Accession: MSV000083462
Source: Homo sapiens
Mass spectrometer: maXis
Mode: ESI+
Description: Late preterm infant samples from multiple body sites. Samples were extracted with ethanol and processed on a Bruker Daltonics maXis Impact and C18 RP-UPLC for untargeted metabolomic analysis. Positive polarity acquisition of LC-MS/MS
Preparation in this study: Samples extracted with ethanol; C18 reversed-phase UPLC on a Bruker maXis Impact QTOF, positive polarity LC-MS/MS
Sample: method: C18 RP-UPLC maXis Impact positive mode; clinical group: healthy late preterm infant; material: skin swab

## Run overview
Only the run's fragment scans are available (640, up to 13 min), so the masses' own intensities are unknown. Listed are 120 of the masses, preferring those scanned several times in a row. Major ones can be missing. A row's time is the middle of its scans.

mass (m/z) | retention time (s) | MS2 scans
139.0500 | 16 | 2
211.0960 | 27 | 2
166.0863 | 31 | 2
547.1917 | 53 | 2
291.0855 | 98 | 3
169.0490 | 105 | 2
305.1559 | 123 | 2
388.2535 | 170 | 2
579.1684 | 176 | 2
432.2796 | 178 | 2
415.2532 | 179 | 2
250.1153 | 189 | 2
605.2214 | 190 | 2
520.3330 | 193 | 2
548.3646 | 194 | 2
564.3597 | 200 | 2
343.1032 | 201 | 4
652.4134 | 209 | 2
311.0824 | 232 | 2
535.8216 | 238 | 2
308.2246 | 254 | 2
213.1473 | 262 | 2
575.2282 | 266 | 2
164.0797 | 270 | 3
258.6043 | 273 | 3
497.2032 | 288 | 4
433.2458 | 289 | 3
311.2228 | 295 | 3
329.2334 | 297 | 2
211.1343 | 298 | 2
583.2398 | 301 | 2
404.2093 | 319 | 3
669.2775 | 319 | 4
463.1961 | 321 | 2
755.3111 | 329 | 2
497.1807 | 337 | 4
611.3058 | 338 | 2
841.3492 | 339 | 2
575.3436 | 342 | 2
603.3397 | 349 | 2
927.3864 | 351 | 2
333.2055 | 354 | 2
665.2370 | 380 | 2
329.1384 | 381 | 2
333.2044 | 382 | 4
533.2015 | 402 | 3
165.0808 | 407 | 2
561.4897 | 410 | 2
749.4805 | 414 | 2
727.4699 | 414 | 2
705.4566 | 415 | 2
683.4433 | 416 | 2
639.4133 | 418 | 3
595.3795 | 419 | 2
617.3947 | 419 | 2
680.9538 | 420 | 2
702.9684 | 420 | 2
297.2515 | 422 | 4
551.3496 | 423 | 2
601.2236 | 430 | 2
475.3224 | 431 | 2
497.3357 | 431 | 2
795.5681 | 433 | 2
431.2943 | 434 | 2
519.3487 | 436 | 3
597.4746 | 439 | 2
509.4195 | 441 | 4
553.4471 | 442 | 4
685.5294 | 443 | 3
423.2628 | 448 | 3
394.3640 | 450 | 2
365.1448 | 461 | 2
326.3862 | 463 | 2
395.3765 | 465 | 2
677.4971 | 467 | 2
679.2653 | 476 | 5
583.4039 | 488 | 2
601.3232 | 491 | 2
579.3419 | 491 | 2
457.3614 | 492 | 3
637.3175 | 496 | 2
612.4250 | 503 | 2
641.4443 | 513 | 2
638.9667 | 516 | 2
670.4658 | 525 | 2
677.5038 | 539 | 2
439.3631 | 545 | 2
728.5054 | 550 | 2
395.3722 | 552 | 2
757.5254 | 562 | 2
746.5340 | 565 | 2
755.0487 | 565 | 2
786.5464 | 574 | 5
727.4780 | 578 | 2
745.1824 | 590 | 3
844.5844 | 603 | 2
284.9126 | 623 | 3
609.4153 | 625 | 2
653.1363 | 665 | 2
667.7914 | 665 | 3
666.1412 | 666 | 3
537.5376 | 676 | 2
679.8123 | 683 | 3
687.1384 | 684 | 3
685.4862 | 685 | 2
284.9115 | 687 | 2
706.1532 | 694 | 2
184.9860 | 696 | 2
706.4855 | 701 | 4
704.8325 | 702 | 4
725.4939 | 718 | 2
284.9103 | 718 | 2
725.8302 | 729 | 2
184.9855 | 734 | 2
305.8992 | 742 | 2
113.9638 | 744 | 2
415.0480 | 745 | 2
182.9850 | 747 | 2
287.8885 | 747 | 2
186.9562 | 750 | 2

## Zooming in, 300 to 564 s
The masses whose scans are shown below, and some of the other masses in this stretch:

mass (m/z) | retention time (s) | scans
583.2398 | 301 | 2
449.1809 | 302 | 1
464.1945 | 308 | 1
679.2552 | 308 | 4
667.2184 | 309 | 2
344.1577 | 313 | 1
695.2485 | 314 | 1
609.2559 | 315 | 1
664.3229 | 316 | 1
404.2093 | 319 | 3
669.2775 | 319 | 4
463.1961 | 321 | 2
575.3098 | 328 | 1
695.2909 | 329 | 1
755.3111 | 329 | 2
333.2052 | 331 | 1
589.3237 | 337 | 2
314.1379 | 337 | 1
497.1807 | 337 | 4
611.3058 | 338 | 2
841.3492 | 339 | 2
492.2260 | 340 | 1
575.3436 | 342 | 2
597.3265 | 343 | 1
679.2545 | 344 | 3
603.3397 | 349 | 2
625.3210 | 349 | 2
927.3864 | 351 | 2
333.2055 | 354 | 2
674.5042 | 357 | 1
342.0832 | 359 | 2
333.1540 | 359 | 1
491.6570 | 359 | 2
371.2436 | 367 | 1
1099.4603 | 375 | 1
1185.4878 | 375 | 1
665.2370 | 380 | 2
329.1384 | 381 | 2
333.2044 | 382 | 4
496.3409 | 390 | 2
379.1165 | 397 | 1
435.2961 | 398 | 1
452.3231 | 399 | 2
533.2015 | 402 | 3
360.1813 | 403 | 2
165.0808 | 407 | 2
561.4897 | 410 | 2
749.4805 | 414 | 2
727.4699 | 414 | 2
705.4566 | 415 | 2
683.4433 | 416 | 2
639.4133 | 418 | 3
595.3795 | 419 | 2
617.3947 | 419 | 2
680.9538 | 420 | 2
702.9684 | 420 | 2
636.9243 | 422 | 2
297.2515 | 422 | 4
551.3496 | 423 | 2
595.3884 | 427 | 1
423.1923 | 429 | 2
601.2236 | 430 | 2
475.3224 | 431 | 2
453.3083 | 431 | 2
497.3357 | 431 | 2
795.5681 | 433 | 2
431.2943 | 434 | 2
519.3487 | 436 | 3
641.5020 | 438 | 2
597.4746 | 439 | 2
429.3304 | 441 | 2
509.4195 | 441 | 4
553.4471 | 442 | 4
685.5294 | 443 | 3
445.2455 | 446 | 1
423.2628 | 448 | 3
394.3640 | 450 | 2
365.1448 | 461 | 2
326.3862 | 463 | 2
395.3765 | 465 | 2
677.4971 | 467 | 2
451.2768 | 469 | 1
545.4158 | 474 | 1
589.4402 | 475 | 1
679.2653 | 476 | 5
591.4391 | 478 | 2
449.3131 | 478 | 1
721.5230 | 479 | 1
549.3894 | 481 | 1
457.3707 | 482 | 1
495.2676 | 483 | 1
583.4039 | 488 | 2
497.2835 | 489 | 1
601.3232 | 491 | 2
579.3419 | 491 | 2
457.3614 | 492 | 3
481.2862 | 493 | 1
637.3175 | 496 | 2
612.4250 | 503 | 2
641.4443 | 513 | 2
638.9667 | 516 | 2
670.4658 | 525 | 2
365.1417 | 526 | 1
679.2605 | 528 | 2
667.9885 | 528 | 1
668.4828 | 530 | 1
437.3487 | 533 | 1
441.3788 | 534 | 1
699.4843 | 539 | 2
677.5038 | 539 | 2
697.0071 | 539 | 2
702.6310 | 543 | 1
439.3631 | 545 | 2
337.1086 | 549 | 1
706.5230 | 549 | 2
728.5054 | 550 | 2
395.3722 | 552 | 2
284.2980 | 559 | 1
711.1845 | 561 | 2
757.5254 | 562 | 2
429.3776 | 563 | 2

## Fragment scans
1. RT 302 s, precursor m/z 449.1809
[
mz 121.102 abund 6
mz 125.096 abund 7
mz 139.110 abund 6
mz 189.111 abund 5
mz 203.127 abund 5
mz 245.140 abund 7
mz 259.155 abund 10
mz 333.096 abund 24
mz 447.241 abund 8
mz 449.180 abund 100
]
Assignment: Best ion formula, uncertain: C21H30NaO9+. This scan alone may not settle the call. Confidence 0.85.
Peak assignments: m/z 449.180 precursor; m/z 333.096 C15H18NaO7+; m/z 245.140 C12H21O5+; m/z 203.127 C10H19O4+; m/z 189.111 C9H17O4+; m/z 139.110 C7H16NaO+; m/z 125.096 C8H13O+; m/z 121.102 C9H13+

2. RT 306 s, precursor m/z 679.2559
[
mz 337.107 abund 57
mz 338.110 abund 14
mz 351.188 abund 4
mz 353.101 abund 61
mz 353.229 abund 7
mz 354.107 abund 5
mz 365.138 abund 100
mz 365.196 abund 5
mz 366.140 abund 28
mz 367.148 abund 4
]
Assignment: Candidate ion formulas, none certain: C33H43O15+ 0.23; C40H39O10+ 0.12. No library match.

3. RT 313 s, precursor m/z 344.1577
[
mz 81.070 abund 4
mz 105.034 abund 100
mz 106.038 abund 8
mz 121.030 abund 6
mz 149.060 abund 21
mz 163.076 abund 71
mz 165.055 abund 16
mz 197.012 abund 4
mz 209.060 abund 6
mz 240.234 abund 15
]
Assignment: Tentatively Di(propylene glycol) dibenzoate, CC(COCC(C)OC(=O)c1ccccc1)OC(=O)c1ccccc1 or a related isomer (C20H22O5, [M+H]+). What was isolated is the M+1 isotope of that ion. Confidence 0.56.

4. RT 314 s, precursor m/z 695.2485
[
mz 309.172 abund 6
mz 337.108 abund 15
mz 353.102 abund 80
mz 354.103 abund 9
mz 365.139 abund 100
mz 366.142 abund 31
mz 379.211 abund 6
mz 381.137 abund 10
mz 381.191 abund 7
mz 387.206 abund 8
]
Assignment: Candidate ion formulas, none certain: C40H39O11+ 0.16; C28H43N2O18+ 0.09. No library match.

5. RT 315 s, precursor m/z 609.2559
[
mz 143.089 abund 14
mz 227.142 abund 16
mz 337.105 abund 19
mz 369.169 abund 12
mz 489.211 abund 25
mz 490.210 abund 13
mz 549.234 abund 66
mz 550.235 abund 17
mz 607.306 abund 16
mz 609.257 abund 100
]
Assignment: Ion C28H42NaO13+, likely [M+Na]+ of C28H42O13; structure open. This scan alone may not settle the call. Confidence 0.89.
Peak assignments: m/z 609.257 precursor; m/z 369.169 C20H26NaO5+

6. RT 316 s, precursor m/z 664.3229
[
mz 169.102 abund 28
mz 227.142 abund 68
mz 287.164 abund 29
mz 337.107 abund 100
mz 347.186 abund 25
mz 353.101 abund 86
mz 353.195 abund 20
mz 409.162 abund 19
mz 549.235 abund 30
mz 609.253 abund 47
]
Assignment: Best ion formula, uncertain: C30H50NO15+. Another ion of the same compound would help confirm this. Confidence 0.54.
Peak assignments: m/z 549.235 C28H37O11+; m/z 353.195 C19H29O6+; m/z 353.101 C20H17O6+; m/z 347.186 C20H27O5+; m/z 337.107 C20H17O5+; m/z 287.164 C18H23O3+; m/z 227.142 C16H19O+; m/z 169.102 C13H13+

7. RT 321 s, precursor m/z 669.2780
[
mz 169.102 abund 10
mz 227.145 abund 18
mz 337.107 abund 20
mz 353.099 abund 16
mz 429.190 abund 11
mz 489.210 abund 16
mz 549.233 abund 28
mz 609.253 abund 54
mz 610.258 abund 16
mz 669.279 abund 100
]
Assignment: Best ion formula, uncertain: C30H46NaO15+. Confidence 0.69.
Peak assignments: m/z 669.279 precursor; m/z 609.253 C28H42NaO13+; m/z 489.210 C24H34NaO9+; m/z 429.190 C22H30NaO7+; m/z 227.145 C16H19O+; m/z 169.102 C13H13+

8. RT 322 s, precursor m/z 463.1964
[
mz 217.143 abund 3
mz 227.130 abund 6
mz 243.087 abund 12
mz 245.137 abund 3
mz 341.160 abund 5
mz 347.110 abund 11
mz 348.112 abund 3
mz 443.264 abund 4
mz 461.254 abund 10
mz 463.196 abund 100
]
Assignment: Best ion formula, uncertain: C22H32NaO9+. This scan alone may not settle the call. Confidence 0.78.
Peak assignments: m/z 463.196 precursor; m/z 347.110 C16H20NaO7+; m/z 227.130 C12H19O4+; m/z 217.143 C11H21O4+

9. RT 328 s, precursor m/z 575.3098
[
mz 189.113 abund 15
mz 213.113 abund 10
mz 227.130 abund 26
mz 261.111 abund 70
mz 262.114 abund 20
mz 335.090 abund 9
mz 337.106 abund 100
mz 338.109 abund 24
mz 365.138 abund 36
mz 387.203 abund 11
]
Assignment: Best ion formula, uncertain: C28H47O12+. This scan alone may not settle the call. Much of the strong signal is not assigned to this ion.

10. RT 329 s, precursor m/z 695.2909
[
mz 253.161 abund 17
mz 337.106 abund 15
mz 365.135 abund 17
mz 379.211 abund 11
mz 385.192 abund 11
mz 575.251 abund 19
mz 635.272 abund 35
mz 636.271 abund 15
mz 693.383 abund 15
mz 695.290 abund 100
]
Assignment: Ion C32H48NaO15+, likely [M+Na]+ of C32H48O15; structure open. This scan alone may not settle the call. Confidence 0.72.
Peak assignments: m/z 695.290 precursor; m/z 253.161 C18H21O+

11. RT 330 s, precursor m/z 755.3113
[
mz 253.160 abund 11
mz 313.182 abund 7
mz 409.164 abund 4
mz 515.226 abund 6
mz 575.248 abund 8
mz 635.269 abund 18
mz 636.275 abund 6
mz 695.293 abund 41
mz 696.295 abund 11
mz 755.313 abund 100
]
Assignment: Best ion formula, uncertain: C34H52NaO17+. Confidence 0.67.
Peak assignments: m/z 755.313 precursor; m/z 575.248 C28H40NaO11+

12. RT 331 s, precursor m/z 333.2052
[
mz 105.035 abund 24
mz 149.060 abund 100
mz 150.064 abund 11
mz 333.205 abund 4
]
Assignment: Best ion formula, uncertain: C20H29O4+. This scan alone may not settle the call. Confidence 0.83.
Peak assignments: m/z 333.205 precursor; m/z 149.060 C9H9O2+; m/z 105.035 C7H5O+

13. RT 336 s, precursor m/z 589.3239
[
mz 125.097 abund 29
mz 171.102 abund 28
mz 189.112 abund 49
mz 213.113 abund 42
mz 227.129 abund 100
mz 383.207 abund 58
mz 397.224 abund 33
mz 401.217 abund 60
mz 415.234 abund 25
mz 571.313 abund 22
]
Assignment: Best ion formula, uncertain: C29H49O12+. Another ion of the same compound would help confirm this. Confidence 0.65.
Peak assignments: m/z 571.313 C29H47O11+; m/z 415.234 C21H35O8+; m/z 401.217 C20H33O8+; m/z 397.224 C21H33O7+; m/z 383.207 C20H31O7+; m/z 227.129 C12H19O4+; m/z 213.113 C11H17O4+; m/z 189.112 C9H17O4+; m/z 171.102 C9H15O3+; m/z 125.097 C8H13O+

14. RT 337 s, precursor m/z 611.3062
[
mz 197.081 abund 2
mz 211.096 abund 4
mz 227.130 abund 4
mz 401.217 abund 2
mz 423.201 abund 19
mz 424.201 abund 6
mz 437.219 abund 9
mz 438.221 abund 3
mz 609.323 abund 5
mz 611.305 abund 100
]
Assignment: Best ion formula, uncertain: C29H48NaO12+.
Peak assignments: m/z 611.305 precursor; m/z 227.130 C12H19O4+

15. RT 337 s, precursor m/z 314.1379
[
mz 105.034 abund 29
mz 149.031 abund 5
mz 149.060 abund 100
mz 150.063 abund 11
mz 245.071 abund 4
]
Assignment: Best ion formula, uncertain: C18H20NO4+. This scan alone may not settle the call. Confidence 0.88.
Peak assignments: m/z 149.060 C9H9O2+; m/z 105.034 C7H5O+

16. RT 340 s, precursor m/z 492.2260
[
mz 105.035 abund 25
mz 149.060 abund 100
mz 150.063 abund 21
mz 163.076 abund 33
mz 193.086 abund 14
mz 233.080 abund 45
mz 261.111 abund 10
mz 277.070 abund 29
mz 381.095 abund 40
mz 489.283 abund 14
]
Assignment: Ion C25H34NO9+, likely [M+NH4]+ of C25H30O9; structure open. Confidence 0.85. Likely class: Benzene and substituted derivatives. Another ion of the same compound would help confirm this.
Peak assignments: m/z 277.070 C14H13O6+; m/z 261.111 C15H17O4+; m/z 233.080 C13H13O4+; m/z 193.086 C11H13O3+; m/z 163.076 C10H11O2+; m/z 149.060 C9H9O2+; m/z 105.035 C7H5O+

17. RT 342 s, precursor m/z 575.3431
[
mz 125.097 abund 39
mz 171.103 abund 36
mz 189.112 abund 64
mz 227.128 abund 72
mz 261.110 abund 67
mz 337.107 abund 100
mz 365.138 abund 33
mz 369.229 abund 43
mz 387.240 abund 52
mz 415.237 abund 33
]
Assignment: Best ion formula, uncertain: C29H51O11+. Confidence 0.72.
Peak assignments: m/z 415.237 C21H35O8+; m/z 387.240 C20H35O7+; m/z 369.229 C20H33O6+; m/z 261.110 C15H17O4+; m/z 227.128 C12H19O4+; m/z 189.112 C9H17O4+; m/z 171.103 C9H15O3+; m/z 125.097 C8H13O+

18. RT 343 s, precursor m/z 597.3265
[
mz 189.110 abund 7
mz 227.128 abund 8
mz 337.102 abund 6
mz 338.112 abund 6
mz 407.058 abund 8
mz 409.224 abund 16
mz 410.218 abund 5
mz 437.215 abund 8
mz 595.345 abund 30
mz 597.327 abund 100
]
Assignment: Composition C29H50NaO11+; not identified further. Confidence 0.98. Likely class: Glycerolipids.
Peak assignments: m/z 597.327 precursor; m/z 437.215 C21H34NaO8+; m/z 189.110 C9H17O4+

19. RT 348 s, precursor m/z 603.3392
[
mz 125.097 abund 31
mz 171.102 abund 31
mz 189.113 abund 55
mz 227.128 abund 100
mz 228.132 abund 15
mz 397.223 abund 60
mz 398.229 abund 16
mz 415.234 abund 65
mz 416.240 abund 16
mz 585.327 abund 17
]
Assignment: Best ion formula, uncertain: C30H51O12+.
Peak assignments: m/z 585.327 C30H49O11+; m/z 415.234 C21H35O8+; m/z 397.223 C21H33O7+; m/z 227.128 C12H19O4+; m/z 189.113 C9H17O4+; m/z 171.102 C9H15O3+; m/z 125.097 C8H13O+

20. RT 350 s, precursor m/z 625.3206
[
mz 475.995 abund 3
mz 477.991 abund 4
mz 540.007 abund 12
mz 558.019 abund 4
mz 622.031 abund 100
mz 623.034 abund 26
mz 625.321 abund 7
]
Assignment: Best ion formula, uncertain: C30H50NaO12+. This scan alone may not settle the call. Much of the strong signal is not assigned to this ion.

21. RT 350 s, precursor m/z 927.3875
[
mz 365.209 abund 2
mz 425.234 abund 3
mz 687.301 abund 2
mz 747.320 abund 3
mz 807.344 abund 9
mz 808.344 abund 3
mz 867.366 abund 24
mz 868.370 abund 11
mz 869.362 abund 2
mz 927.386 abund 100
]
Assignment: Losses from the precursor: C2H4O2 to 867.366, C6H12O6 to 747.320. No confident formula. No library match.

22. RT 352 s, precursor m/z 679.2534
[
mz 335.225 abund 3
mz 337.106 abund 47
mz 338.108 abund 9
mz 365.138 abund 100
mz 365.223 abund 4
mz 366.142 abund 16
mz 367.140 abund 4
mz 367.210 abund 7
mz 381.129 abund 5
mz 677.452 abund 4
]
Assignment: Candidate ion formulas, none certain: C40H39O10+ 0.18. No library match.

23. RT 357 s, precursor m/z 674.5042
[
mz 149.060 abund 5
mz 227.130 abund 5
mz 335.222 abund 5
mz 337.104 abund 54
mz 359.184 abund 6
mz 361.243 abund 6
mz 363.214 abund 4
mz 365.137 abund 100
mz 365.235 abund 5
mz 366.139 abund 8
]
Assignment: Best ion formula, uncertain: C33H72NO12+.

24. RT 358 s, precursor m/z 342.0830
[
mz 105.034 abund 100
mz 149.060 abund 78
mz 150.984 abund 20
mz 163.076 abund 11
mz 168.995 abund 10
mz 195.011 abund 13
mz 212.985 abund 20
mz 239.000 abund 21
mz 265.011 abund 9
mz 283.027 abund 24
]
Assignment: Likely calcium adduct ion: CaC17H19N2OCl+. Confidence 0.55.

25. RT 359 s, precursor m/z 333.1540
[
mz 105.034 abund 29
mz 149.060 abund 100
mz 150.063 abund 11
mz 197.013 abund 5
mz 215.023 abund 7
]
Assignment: Likely Diethylene glycol dibenzoate, O=C(OCCOCCOC(=O)c1ccccc1)c1ccccc1 (C18H18O5, [M+NH4]+). What was isolated is the M+1 isotope of that ion. Confidence 0.73.

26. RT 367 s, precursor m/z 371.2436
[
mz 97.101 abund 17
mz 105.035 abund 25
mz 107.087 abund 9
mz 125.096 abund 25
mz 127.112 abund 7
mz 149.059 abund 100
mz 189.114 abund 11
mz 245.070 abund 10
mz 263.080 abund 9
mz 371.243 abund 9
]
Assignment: Small ions: 107.087 C8H11+, 97.101 C7H13+. No confident formula. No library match.

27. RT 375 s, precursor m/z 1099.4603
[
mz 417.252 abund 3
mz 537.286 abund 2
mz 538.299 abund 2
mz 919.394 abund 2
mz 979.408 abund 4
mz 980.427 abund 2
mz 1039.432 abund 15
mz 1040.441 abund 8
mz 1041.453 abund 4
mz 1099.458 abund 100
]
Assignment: Losses from the precursor: C2H4O2 to 1039.432, C6H12O6 to 919.394. No confident formula. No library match.

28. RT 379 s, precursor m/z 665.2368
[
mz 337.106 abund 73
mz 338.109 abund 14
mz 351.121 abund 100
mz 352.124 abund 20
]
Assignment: Candidate ion formulas, none certain: C39H37O10+ 0.13. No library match.

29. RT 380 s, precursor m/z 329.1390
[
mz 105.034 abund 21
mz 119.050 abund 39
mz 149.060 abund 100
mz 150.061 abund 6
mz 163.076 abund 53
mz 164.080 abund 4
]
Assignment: [M+H]+ of C19H20O5; best candidate, uncertain: 2-(2-benzoyloxyethoxy)ethyl 4-methylbenzoate, Cc1ccc(C(=O)OCCOCCOC(=O)c2ccccc2)cc1. Confidence 0.62. Likely class: Benzene and substituted derivatives.
Peak assignments: m/z 163.076 C10H11O2+; m/z 149.060 C9H9O2+; m/z 119.050 C8H7O+; m/z 105.034 C7H5O+
Chance of each structure for C19H20O5 [M+H]+: 2-(2-benzoyloxyethoxy)ethyl 4-methylbenzoate, Cc1ccc(C(=O)OCCOCCOC(=O)c2ccccc2)cc1 (0.62); none of these (0.38)

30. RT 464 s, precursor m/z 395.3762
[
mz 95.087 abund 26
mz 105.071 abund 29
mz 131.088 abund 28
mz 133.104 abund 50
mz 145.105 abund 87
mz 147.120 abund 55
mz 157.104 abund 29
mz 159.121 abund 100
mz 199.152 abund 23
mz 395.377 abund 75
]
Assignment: Small ions: 95.087 C7H11+. No confident formula. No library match.

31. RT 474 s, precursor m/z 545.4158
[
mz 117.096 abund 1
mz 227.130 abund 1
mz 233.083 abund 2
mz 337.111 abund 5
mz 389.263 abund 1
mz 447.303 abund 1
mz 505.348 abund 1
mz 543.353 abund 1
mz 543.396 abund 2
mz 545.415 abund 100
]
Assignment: Best ion formula, uncertain: C32H58NaO5+. Another ion of the same compound would help confirm this.

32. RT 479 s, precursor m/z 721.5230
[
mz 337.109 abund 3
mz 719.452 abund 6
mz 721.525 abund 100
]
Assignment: Best ion formula, uncertain: C40H74NaO9+. Another ion of the same compound would help confirm this.

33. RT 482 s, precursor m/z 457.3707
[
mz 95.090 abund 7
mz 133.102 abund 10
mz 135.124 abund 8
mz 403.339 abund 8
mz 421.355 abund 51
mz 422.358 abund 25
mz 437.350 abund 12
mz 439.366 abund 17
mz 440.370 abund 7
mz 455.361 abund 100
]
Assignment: Candidate ion formulas, none certain: C27H53O3S+ 0.24. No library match.

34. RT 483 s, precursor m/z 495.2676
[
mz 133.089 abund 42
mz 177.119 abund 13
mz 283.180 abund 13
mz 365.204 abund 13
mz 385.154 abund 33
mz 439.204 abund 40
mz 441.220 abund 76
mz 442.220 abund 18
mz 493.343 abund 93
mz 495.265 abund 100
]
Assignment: Ion C30H40O4P+, likely [M+H]+ of C30H39O4P; structure open. This scan alone may not settle the call. Confidence 0.75.
Peak assignments: m/z 495.265 precursor; m/z 441.220 C26H34O4P+; m/z 439.204 C26H32O4P+; m/z 385.154 C22H26O4P+
Chance of each structure for C30H39O4P [M+H]+: tris(4-tert-butylphenyl) phosphate, CC(C)(C)c1ccc(OP(=O)(Oc2ccc(C(C)(C)C)cc2)Oc2ccc(C(C)(C)C)cc2)cc1 (0.33); tris[4-(2-methylpropyl)phenyl] phosphate, CC(C)Cc1ccc(OP(=O)(Oc2ccc(CC(C)C)cc2)Oc2ccc(CC(C)C)cc2)cc1 (0.10); none of these (0.57)

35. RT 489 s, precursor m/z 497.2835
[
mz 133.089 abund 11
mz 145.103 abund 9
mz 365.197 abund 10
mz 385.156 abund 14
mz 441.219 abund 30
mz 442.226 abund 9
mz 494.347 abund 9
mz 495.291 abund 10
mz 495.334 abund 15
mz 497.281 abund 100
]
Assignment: Best ion formula, uncertain: C24H41N4O5S+. This scan alone may not settle the call. Confidence 0.71.
Peak assignments: m/z 497.281 precursor; m/z 441.219 C20H33N4O5S+; m/z 385.156 C16H25N4O5S+; m/z 365.197 C21H25N4O2+
Chance of each structure for C24H40N4O5S [M+H]+: Cc1c(C)c(S(=O)(=O)NC(N)=NCCCC(N)C(=O)OC(C)(C)C)c(C)c2c1OC(C)(C)CC2 (0.30); Cc1c(C)c(S(=O)(=O)NC(N)=NCCCCNC(=O)OC(C)(C)C)c(C)c2c1OC(C)(C)CC2 (0.04); none of these (0.66)

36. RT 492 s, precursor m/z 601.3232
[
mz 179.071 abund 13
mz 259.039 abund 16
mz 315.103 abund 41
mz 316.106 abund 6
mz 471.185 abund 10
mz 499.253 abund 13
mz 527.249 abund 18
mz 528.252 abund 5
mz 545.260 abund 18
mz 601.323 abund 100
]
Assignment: Losses from the precursor: C4H8 to 545.260. Candidate ion formulas, none certain: C30H49O12+ 0.34. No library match.

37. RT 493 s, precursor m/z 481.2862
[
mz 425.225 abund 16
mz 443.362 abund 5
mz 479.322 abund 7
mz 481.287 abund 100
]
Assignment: Best ion formula, uncertain: C32H37N2O2+. This scan alone may not settle the call. Confidence 0.71.
Peak assignments: m/z 481.287 precursor; m/z 425.225 C28H29N2O2+
Chance of each structure for C32H36N2O2 [M+H]+: 4-[4-(4-butoxyanilino)phenyl]-N-(4-butoxyphenyl)aniline, CCCCOc1ccc(Nc2ccc(-c3ccc(Nc4ccc(OCCCC)cc4)cc3)cc2)cc1 (0.06); CCCCn1c2cc3c(=O)c4c(C)cc(C)cc4n(CCCC)c3cc2c(=O)c2c(C)cc(C)cc21 (0.05); 2,5,9-tributyl-12H-quinolino[2,3-b]acridine-7,14-dione, CCCCc1ccc2[nH]c3cc4c(=O)c5cc(CCCC)ccc5n(CCCC)c4cc3c(=O)c2c1 (0.03); none of these (0.86)

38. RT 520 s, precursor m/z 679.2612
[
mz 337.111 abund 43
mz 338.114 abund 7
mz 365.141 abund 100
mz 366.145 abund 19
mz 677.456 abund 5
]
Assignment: Candidate ion formulas, none certain: C33H43O15+ 0.35. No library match.

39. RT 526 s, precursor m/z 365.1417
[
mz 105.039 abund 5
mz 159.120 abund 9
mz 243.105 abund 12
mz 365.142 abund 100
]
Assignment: Best ion formula, uncertain: C22H21O5+. Possibly formed in the source.

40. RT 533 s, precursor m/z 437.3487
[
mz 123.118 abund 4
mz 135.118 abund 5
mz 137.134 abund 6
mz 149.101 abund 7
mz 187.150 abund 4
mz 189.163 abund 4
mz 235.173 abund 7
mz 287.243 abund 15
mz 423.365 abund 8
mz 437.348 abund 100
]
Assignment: Small ions: 137.134 C10H17+, 123.118 C9H15+. No confident formula. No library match.

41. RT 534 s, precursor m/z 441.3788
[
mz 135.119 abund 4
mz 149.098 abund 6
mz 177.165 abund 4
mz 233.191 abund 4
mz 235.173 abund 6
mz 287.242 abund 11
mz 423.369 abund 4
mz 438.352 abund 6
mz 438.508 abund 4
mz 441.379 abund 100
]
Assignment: Best ion formula, uncertain: C30H49O2+. This scan alone may not settle the call.

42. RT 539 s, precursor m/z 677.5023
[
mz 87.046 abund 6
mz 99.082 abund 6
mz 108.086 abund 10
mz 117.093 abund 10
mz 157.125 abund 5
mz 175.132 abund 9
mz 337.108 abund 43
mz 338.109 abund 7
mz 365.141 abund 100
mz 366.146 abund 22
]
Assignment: Best ion formula, uncertain: C37H70N2NaO7+. This scan alone may not settle the call.

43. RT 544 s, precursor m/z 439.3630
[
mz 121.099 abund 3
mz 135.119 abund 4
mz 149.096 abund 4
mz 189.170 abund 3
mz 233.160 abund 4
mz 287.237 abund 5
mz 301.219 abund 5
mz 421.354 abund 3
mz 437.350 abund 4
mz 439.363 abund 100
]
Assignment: Ion C30H47O2+, likely [M+H]+ of C30H46O2; structure open. Confidence 0.88. Likely class: Prenol lipids. This scan alone may not settle the call.
Peak assignments: m/z 439.363 precursor; m/z 301.219 C20H29O2+; m/z 287.237 C20H31O+; m/z 149.096 C10H13O+

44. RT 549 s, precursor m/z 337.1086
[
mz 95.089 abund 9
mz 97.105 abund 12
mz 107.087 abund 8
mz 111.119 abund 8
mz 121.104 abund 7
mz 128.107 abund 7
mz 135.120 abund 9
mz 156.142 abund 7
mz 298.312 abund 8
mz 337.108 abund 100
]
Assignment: Best ion formula, uncertain: C18H18NaO5+. This scan alone may not settle the call.

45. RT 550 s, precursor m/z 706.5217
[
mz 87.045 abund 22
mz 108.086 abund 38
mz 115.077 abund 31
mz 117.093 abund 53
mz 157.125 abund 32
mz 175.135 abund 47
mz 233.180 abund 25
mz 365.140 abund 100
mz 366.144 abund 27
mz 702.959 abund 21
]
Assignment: Best ion formula, uncertain: C41H73NO6P+. Another ion of the same compound would help confirm this.

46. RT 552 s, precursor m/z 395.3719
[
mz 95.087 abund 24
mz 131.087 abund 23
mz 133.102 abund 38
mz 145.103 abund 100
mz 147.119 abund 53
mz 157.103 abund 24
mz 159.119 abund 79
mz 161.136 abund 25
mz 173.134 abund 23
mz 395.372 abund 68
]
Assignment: Best ion formula, uncertain: C29H47+. Confidence 0.84. Likely class: Steroids and steroid derivatives. This scan alone may not settle the call.
Peak assignments: m/z 395.372 precursor; m/z 173.134 C13H17+; m/z 159.119 C12H15+; m/z 157.103 C12H13+; m/z 145.103 C11H13+; m/z 133.102 C10H13+; m/z 131.087 C10H11+; m/z 95.087 C7H11+
Chance of each structure: Ikshusterol, CCC(CCC(C)C1CCC2C3C(O)C=C4CC(O)CCC4(C)C3CCC12C)C(C)C as [M+H-2H2O]+ (0.13); Stigmast-4-ene-3,6-diol, CCC(CCC(C)C1CCC2C3CC(O)C4=CC(O)CCC4(C)C3CCC12C)C(C)C as [M+H-2H2O]+ (0.03); CCC(CCC(C)C1CCC2C3C=CC4=CC=CCC4(C)C3CCC12C)C(C)C as [M+H]+ (0.03); none of these (0.81)

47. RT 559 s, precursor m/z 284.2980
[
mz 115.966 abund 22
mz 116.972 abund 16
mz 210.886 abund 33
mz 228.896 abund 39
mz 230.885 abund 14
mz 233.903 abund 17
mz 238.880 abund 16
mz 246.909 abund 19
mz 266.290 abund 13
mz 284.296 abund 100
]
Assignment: Reads as inorganic or metal-containing ion. Confidence 0.80.

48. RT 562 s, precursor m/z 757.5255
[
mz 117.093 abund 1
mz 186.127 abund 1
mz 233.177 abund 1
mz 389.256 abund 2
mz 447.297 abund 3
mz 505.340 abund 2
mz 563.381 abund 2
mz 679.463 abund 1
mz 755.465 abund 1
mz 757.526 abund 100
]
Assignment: Best ion formula, uncertain: C42H75N2NaO6P+. Another ion of the same compound would help confirm this. Confidence 0.87.
Peak assignments: m/z 757.526 precursor; m/z 117.093 C6H13O2+

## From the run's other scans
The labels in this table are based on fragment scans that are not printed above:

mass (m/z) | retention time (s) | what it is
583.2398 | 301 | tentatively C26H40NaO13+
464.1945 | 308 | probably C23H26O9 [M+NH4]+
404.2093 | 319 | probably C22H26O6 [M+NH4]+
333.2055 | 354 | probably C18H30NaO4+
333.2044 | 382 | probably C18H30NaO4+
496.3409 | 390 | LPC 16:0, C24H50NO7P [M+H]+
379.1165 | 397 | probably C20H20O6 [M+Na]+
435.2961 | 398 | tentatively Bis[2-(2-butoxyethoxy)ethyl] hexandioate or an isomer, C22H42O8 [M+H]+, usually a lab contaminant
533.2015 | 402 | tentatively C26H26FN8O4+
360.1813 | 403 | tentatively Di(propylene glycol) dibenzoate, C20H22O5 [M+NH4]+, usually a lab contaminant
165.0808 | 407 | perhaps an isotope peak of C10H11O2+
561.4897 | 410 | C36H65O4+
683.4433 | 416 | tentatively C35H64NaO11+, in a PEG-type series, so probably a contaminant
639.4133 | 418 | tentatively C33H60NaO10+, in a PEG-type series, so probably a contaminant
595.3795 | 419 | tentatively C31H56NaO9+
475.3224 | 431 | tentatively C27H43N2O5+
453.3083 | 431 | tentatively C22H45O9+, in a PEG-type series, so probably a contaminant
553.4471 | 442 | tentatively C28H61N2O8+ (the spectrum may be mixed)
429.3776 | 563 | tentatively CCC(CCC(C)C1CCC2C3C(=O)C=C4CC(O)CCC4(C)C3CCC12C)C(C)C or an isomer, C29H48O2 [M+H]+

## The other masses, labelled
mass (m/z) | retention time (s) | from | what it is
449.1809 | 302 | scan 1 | tentatively C21H30NaO9+
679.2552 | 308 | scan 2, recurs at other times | unlabelled (perhaps background, or a peak's tail)
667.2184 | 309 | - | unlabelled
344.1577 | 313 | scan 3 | perhaps an isotope peak of C20H23O5+
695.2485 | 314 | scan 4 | unlabelled
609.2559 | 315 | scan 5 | probably C28H42O13 [M+Na]+
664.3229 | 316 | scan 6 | tentatively C30H50NO15+
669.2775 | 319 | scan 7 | tentatively C30H46NaO15+
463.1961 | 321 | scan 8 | tentatively C22H32NaO9+
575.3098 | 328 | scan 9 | tentatively C28H47O12+ (the spectrum may be mixed)
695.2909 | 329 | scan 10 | probably C32H48O15 [M+Na]+
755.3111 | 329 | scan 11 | tentatively C34H52NaO17+
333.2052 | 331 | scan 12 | tentatively C20H29O4+
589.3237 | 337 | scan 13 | tentatively C29H49O12+
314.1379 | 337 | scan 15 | tentatively C18H20NO4+
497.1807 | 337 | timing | probably [M+Na]+ of the molecule that gives 492.2260 (C25H30O9)
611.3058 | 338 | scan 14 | tentatively C29H48NaO12+
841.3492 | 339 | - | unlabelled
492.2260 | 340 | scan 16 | probably C25H30O9 [M+NH4]+
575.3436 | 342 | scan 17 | tentatively C29H51O11+
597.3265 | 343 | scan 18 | C29H50NaO11+
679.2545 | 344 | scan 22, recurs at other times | unlabelled (perhaps background, or a peak's tail)
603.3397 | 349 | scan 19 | tentatively C30H51O12+
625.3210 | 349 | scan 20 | tentatively C30H50NaO12+ (the spectrum may be mixed)
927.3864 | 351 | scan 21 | unlabelled
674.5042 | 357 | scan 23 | tentatively C33H72NO12+
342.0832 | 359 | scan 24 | probably a calcium adduct ion
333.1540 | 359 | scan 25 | perhaps an isotope peak of C18H22NO5+
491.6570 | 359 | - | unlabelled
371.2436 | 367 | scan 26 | unlabelled
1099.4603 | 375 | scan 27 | unlabelled
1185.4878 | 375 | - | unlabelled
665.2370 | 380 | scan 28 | unlabelled
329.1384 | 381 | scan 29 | tentatively 2-(2-benzoyloxyethoxy)ethyl 4-methylbenzoate, C19H20O5 [M+H]+, usually a lab contaminant
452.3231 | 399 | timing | probably [M+NH4]+ of the molecule that gives 435.2961 (tentatively Bis[2-(2-butoxyethoxy)ethyl] hexandioate or an isomer), usually a lab contaminant
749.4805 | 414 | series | likely a PEG-type polymer or detergent, one of a series 44.026 Da apart in neutral mass
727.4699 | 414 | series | likely a PEG-type polymer or detergent, one of a series 44.026 Da apart in neutral mass
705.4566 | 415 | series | likely a PEG-type polymer or detergent, one of a series 44.026 Da apart in neutral mass
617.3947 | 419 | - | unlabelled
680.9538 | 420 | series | likely a PEG-type polymer or detergent, one of a series 44.026 Da apart in neutral mass
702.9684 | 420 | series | likely a PEG-type polymer or detergent, one of a series 44.026 Da apart in neutral mass
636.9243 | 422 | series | likely a PEG-type polymer or detergent, one of a series 44.026 Da apart in neutral mass
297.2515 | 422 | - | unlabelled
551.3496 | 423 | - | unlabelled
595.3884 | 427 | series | likely a PEG-type polymer or detergent, one of a series 44.026 Da apart in neutral mass
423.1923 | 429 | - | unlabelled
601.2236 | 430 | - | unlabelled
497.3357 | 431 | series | likely a PEG-type polymer or detergent, one of a series 44.026 Da apart in neutral mass
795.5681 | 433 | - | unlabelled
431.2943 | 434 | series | likely a PEG-type polymer or detergent, one of a series 44.026 Da apart in neutral mass
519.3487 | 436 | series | likely a PEG-type polymer or detergent, one of a series 44.026 Da apart in neutral mass
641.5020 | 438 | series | likely a PEG-type polymer or detergent, one of a series 44.026 Da apart in neutral mass
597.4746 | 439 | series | likely a PEG-type polymer or detergent, one of a series 44.026 Da apart in neutral mass
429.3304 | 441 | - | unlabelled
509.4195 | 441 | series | likely a PEG-type polymer or detergent, one of a series 44.026 Da apart in neutral mass
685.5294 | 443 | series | likely a PEG-type polymer or detergent, one of a series 44.026 Da apart in neutral mass
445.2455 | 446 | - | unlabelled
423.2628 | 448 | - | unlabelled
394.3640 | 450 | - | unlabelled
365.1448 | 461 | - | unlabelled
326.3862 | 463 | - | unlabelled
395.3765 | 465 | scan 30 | unlabelled
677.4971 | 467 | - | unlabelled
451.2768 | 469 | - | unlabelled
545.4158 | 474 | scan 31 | tentatively C32H58NaO5+
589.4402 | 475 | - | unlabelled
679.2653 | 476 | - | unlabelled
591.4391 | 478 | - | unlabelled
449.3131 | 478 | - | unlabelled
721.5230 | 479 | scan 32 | tentatively C40H74NaO9+
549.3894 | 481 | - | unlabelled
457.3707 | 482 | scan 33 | unlabelled
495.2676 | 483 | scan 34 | probably C30H39O4P [M+H]+
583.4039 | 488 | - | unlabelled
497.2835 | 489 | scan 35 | tentatively C24H41N4O5S+
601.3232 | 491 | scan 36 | unlabelled
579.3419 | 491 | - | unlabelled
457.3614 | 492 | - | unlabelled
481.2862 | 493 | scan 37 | tentatively C32H37N2O2+
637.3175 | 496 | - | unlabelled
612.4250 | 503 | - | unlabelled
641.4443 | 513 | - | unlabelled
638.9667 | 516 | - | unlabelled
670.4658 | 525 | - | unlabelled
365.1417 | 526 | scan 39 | tentatively C22H21O5+
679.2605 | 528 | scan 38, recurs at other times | unlabelled (perhaps background, or a peak's tail)
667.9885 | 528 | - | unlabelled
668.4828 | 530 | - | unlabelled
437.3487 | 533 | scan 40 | unlabelled
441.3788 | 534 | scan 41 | tentatively C30H49O2+
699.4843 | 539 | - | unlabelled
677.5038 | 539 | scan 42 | tentatively C37H70N2NaO7+
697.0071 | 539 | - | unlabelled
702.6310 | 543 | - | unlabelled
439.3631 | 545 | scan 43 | probably C30H46O2 [M+H]+
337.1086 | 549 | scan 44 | tentatively C18H18NaO5+
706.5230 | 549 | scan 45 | tentatively C41H73NO6P+
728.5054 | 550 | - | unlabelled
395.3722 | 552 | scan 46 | tentatively C29H47+
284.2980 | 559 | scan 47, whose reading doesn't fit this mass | unlabelled
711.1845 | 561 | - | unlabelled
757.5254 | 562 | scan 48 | tentatively C42H75N2NaO6P+

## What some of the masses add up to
- At 340 s, 2 masses probably come from one molecule, C25H30O9: 492.2260 [M+NH4]+ and 497.1807 [M+Na]+.
- At 398 s, 2 masses probably come from one molecule, tentatively Bis[2-(2-butoxyethoxy)ethyl] hexandioate or an isomer (C22H42O8), usually a lab contaminant: 435.2961 [M+H]+ and 452.3231 [M+NH4]+.